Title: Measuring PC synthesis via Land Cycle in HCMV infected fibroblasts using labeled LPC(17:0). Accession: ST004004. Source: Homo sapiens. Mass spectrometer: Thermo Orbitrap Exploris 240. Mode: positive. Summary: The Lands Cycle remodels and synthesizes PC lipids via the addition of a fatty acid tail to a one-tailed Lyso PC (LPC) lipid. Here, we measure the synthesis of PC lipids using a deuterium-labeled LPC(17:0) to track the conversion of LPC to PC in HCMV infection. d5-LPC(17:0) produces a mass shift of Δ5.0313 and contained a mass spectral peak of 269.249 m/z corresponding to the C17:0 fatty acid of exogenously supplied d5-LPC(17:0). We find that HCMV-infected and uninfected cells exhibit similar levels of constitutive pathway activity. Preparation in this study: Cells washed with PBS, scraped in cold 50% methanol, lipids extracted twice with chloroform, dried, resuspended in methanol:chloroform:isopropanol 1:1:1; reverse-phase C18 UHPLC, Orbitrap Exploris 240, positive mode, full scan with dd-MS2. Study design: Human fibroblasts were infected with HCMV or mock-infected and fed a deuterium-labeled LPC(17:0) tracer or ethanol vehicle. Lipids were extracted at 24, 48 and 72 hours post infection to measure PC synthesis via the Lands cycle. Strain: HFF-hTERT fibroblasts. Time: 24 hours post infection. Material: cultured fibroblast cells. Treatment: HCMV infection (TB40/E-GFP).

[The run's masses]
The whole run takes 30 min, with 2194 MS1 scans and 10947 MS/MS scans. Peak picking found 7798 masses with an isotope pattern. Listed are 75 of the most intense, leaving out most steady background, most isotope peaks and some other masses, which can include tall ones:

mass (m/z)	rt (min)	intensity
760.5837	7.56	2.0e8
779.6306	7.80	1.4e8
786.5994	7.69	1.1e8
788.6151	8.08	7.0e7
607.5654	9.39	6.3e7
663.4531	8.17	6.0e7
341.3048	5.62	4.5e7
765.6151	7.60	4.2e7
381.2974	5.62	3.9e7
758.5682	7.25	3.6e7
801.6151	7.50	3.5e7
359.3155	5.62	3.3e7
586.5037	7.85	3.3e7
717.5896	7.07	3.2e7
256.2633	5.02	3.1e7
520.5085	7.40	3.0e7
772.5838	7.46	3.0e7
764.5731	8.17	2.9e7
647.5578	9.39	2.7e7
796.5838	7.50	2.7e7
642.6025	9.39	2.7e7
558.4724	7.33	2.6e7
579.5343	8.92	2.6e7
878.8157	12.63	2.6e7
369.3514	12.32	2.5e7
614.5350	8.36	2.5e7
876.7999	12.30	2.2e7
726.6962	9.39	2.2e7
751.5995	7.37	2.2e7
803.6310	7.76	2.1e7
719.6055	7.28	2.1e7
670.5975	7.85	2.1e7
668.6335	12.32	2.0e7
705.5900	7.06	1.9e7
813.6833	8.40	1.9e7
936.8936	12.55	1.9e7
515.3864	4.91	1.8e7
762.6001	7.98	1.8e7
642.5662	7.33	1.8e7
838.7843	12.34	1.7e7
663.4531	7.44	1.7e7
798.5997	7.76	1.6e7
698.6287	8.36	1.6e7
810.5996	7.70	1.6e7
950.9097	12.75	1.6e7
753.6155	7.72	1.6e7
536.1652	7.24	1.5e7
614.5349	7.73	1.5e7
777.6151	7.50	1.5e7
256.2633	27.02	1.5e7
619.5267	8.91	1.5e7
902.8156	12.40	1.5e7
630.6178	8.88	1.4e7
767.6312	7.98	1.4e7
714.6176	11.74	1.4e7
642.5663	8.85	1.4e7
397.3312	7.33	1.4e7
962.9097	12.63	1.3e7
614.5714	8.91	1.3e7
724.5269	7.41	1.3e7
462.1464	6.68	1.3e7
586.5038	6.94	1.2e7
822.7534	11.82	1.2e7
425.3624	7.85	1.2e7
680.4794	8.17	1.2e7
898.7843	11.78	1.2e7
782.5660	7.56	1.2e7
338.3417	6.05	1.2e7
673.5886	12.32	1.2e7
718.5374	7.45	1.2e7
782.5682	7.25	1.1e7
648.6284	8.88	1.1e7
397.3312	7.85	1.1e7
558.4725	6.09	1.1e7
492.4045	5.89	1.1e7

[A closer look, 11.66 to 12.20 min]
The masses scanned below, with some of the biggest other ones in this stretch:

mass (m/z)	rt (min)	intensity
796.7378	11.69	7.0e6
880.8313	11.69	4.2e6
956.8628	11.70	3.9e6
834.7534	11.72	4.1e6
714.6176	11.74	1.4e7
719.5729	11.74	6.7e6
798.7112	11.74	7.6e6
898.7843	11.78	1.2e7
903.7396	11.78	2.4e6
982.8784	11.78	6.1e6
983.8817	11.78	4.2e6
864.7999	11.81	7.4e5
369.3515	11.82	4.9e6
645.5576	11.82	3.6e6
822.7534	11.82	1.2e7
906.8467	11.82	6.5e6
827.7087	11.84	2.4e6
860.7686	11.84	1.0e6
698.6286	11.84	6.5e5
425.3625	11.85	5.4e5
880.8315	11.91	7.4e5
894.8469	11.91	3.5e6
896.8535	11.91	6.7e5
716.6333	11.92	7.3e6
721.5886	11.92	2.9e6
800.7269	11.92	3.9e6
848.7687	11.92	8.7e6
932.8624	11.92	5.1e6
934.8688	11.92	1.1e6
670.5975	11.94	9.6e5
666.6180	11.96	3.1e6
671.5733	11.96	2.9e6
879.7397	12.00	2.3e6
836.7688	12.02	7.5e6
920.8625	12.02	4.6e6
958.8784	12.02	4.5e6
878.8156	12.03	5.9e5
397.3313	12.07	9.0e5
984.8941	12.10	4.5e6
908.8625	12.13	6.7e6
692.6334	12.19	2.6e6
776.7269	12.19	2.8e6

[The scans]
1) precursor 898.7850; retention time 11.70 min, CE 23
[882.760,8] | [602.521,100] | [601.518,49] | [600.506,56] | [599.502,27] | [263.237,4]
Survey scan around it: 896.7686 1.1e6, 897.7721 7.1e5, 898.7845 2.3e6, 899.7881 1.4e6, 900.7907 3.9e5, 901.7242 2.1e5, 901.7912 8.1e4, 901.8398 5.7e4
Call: [M+NH4]+ of TG 54:5, C57H100O6 (rule-based lipid annotation).
Peak assignments: 263.237 = C18H31O+; 599.502 = C39H67O4+; 601.518 = C39H69O4+

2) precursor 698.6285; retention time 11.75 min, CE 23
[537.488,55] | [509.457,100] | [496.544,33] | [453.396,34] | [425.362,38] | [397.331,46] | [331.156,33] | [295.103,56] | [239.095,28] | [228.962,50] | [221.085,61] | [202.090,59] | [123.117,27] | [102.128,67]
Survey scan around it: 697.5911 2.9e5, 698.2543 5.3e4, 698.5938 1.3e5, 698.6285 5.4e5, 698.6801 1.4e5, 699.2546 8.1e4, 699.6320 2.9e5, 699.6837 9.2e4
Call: The ion is C42H84NO6+. Class: Glycerolipids.
Peak assignments: 123.117 = C9H15+; 397.331 = C24H45O4+; 425.362 = C26H49O4+; 496.544 = C33H70NO+; 509.457 = C32H61O4+; 537.488 = C34H65O4+

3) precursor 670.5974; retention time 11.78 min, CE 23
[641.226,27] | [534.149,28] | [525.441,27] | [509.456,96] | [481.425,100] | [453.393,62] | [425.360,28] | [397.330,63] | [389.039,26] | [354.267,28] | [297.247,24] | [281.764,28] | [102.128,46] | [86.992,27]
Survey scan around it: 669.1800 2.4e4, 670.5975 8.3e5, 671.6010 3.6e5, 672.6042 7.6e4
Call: The ion is C40H80NO6+.
Peak assignments: 397.330 = C24H45O4+; 453.393 = C28H53O4+; 481.425 = C30H57O4+; 509.456 = C32H61O4+

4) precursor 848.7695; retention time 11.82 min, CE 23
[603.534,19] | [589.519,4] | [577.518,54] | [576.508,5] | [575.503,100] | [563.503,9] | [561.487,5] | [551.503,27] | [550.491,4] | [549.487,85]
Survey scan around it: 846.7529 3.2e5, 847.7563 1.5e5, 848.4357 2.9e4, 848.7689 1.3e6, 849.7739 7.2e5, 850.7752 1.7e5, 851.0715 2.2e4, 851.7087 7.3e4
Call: triacylglycerol; TG 50:2; C53H98O6; [M+NH4]+.
Peak assignments: 549.487 = C35H65O4+; 551.503 = C35H67O4+; 561.487 = C36H65O4+; 563.503 = C36H67O4+; 575.503 = C37H67O4+; 577.518 = C37H69O4+; 589.519 = C38H69O4+; 603.534 = C39H71O4+

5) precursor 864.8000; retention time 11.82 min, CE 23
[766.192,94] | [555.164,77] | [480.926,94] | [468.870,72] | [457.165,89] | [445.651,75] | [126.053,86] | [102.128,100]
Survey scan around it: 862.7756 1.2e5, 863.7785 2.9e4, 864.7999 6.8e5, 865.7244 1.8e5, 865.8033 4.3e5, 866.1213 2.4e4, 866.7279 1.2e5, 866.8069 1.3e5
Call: Tentative composition C54H106NO6+. Some main peaks are unassigned, so the spectrum may be mixed.

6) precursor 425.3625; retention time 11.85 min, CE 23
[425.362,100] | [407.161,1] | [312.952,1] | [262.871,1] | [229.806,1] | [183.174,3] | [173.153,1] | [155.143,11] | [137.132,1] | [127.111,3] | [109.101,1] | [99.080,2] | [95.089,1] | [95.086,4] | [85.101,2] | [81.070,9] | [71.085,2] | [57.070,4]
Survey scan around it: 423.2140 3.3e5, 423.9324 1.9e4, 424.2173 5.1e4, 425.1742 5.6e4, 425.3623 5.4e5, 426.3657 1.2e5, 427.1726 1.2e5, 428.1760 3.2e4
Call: The ion is C26H49O4+.
Peak assignments: 57.070 = C4H9+; 71.085 = C5H11+; 81.070 = C6H9+; 85.101 = C6H13+; 95.086 = C7H11+; 99.080 = C6H11O+; 109.101 = C8H13+; 127.111 = C8H15O+; 137.132 = C10H17+; 155.143 = C10H19O+; 173.153 = C10H21O2+; 183.174 = C12H23O+; 425.362 = C26H49O4+ (precursor)

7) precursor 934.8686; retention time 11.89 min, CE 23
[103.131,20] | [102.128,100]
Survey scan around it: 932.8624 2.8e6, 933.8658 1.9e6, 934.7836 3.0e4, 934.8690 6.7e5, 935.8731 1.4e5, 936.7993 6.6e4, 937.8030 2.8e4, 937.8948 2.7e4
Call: Tentative composition C59H114NO6+. The selected precursor is its M+2 isotope peak.

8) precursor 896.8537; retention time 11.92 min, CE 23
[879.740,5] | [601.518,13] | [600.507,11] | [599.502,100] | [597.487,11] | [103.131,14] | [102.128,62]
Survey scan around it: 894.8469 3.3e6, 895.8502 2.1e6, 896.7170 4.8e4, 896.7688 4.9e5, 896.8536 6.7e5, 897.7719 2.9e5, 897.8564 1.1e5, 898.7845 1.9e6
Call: Tentative composition C56H112NO6+. The selected precursor is its M+2 isotope peak.

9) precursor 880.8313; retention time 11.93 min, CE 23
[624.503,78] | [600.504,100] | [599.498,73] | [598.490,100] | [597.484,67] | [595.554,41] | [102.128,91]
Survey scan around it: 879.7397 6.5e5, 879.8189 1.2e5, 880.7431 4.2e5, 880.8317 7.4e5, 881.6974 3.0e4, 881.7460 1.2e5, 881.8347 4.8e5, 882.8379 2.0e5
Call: Tentative composition C55H110NO6+.

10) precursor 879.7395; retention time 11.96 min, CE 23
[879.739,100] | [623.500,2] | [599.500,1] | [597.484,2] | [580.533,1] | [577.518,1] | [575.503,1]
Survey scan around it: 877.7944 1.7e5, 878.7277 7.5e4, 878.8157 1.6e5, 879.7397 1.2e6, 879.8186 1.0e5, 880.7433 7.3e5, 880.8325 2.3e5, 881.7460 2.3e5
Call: Tentative composition C55H100NaO6+. This scan alone may not settle the call.
Peak assignments: 597.484 = C37H66NaO4+; 599.500 = C37H68NaO4+; 623.500 = C39H68NaO4+; 879.739 = C55H100NaO6+ (precursor)

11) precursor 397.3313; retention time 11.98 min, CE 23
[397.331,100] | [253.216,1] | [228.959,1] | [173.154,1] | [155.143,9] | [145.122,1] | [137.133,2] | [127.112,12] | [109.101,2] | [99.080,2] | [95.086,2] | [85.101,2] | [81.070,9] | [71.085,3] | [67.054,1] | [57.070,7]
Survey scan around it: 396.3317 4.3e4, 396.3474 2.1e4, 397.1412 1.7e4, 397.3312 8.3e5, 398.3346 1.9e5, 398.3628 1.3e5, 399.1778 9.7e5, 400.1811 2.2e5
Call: The ion is C24H45O4+. Class: Fatty Acyls. Possibly formed in the source.
Peak assignments: 57.070 = C4H9+; 67.054 = C5H7+; 71.085 = C5H11+; 81.070 = C6H9+; 85.101 = C6H13+; 95.086 = C7H11+; 99.080 = C6H11O+; 109.101 = C8H13+; 127.112 = C8H15O+; 137.133 = C10H17+; 145.122 = C8H17O2+; 155.143 = C10H19O+; 173.154 = C10H21O2+; 253.216 = C16H29O2+; 397.331 = C24H45O4+ (precursor)

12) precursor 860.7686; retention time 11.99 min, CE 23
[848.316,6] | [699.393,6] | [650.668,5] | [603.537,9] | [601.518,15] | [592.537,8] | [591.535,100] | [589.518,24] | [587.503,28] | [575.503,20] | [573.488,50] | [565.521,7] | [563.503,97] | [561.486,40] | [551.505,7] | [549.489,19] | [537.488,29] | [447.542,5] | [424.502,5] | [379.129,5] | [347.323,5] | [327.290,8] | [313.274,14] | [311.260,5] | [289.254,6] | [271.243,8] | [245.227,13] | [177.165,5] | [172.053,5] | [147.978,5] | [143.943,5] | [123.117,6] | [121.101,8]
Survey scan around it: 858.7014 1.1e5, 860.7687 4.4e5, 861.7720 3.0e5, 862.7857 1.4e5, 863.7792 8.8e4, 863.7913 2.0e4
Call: [M+NH4]+ of TG 51:3, C54H98O6 (rule-based lipid annotation).
Peak assignments: 121.101 = C9H13+; 123.117 = C9H15+; 245.227 = C18H29+; 271.243 = C20H31+; 313.274 = C19H37O3+; 327.290 = C20H39O3+; 537.488 = C34H65O4+; 549.489 = C35H65O4+; 561.486 = C36H65O4+; 563.503 = C36H67O4+; 565.521 = C36H69O4+; 573.488 = C37H65O4+; 575.503 = C37H67O4+; 587.503 = C38H67O4+; 589.518 = C38H69O4+; 591.535 = C38H71O4+; 601.518 = C39H69O4+

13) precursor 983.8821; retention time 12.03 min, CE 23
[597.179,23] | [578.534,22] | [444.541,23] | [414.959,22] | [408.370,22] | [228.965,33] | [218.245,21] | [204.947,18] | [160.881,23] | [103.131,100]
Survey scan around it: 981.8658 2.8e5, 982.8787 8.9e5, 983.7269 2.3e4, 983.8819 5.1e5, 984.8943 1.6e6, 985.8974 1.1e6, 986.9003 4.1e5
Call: Tentative composition C63H116NO6+. The selected precursor is its M+1 isotope peak.

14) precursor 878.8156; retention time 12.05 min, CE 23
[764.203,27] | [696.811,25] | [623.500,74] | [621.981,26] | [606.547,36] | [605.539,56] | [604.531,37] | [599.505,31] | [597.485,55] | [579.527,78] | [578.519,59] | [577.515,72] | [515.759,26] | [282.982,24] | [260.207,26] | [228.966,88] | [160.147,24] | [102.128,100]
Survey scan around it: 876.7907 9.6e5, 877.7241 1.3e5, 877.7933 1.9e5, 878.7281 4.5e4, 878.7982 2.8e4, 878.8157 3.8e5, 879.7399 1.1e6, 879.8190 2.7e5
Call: The ion is C55H108NO6+.

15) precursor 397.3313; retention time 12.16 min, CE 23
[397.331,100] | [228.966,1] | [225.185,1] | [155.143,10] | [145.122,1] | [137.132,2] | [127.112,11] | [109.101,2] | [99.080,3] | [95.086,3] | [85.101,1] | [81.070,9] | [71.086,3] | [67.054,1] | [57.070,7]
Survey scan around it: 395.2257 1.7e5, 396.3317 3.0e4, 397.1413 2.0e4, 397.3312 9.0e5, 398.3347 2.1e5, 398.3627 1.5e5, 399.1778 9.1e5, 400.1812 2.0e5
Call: The ion is C24H45O4+. Class: Fatty Acyls. Possibly formed in the source.
Peak assignments: 57.070 = C4H9+; 67.054 = C5H7+; 71.086 = C5H11+; 81.070 = C6H9+; 85.101 = C6H13+; 95.086 = C7H11+; 99.080 = C6H11O+; 109.101 = C8H13+; 127.112 = C8H15O+; 137.132 = C10H17+; 145.122 = C8H17O2+; 155.143 = C10H19O+; 225.185 = C14H25O2+; 397.331 = C24H45O4+ (precursor)

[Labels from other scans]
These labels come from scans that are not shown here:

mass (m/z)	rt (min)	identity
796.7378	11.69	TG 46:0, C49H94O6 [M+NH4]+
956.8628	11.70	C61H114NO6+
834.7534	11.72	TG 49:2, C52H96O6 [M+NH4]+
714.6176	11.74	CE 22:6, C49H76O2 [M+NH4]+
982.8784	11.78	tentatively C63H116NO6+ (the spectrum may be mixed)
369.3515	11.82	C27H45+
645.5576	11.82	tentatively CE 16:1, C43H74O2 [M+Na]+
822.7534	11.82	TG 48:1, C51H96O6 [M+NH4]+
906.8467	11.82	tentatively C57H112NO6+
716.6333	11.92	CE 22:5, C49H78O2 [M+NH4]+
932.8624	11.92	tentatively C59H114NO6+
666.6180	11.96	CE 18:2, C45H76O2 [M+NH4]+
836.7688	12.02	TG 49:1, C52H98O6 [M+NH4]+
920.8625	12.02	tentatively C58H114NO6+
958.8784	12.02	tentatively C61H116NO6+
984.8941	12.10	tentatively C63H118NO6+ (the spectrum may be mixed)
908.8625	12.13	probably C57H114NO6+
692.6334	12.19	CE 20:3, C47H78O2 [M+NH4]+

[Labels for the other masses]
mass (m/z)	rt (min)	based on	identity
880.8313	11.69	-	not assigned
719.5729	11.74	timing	probably [M+Na]+ of the molecule that gives 714.6176 (CE 22:6)
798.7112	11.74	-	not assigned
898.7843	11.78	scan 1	TG 54:5, C57H100O6 [M+NH4]+
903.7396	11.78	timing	probably [M+Na]+ of the molecule that gives 898.7843 (TG 54:5)
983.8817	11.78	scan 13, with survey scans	probably an isotope peak of 982.8784
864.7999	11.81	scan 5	tentatively C54H106NO6+ (the spectrum may be mixed)
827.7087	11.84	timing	probably [M+Na]+ of the molecule that gives 822.7534 (TG 48:1)
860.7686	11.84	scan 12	TG 51:3, C54H98O6 [M+NH4]+
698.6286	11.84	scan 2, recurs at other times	C42H84NO6+ (perhaps background, or a peak's tail)
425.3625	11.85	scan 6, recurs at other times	C26H49O4+ (perhaps background, or a peak's tail)
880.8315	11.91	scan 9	tentatively C55H110NO6+
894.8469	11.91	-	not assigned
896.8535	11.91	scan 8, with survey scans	probably an isotope peak of 894.8469
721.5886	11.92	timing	probably [M+Na]+ of the molecule that gives 716.6333 (CE 22:5)
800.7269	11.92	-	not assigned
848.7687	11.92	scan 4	TG 50:2, C53H98O6 [M+NH4]+
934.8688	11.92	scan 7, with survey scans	probably an isotope peak of 932.8624
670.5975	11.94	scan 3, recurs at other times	C40H80NO6+ (perhaps background, or a peak's tail)
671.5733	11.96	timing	probably [M+Na]+ of the molecule that gives 666.6180 (CE 18:2)
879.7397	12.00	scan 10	tentatively C55H100NaO6+
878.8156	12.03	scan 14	probably C55H108NO6+
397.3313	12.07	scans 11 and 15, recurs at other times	C24H45O4+ (perhaps background, or a peak's tail)
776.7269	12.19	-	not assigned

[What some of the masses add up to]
- At 11.74 min, 2 masses probably come from one molecule, CE 22:6 (C49H76O2): 714.6176 [M+NH4]+ and 719.5729 [M+Na]+.
- At 11.78 min, 2 masses probably come from one molecule, TG 54:5 (C57H100O6): 898.7843 [M+NH4]+ and 903.7396 [M+Na]+.
- At 11.82 min, 2 masses probably come from one molecule, TG 48:1 (C51H96O6): 822.7534 [M+NH4]+ and 827.7087 [M+Na]+.
- At 11.92 min, 2 masses probably come from one molecule, CE 22:5 (C49H78O2): 716.6333 [M+NH4]+ and 721.5886 [M+Na]+.
- At 11.96 min, 2 masses probably come from one molecule, CE 18:2 (C45H76O2): 666.6180 [M+NH4]+ and 671.5733 [M+Na]+.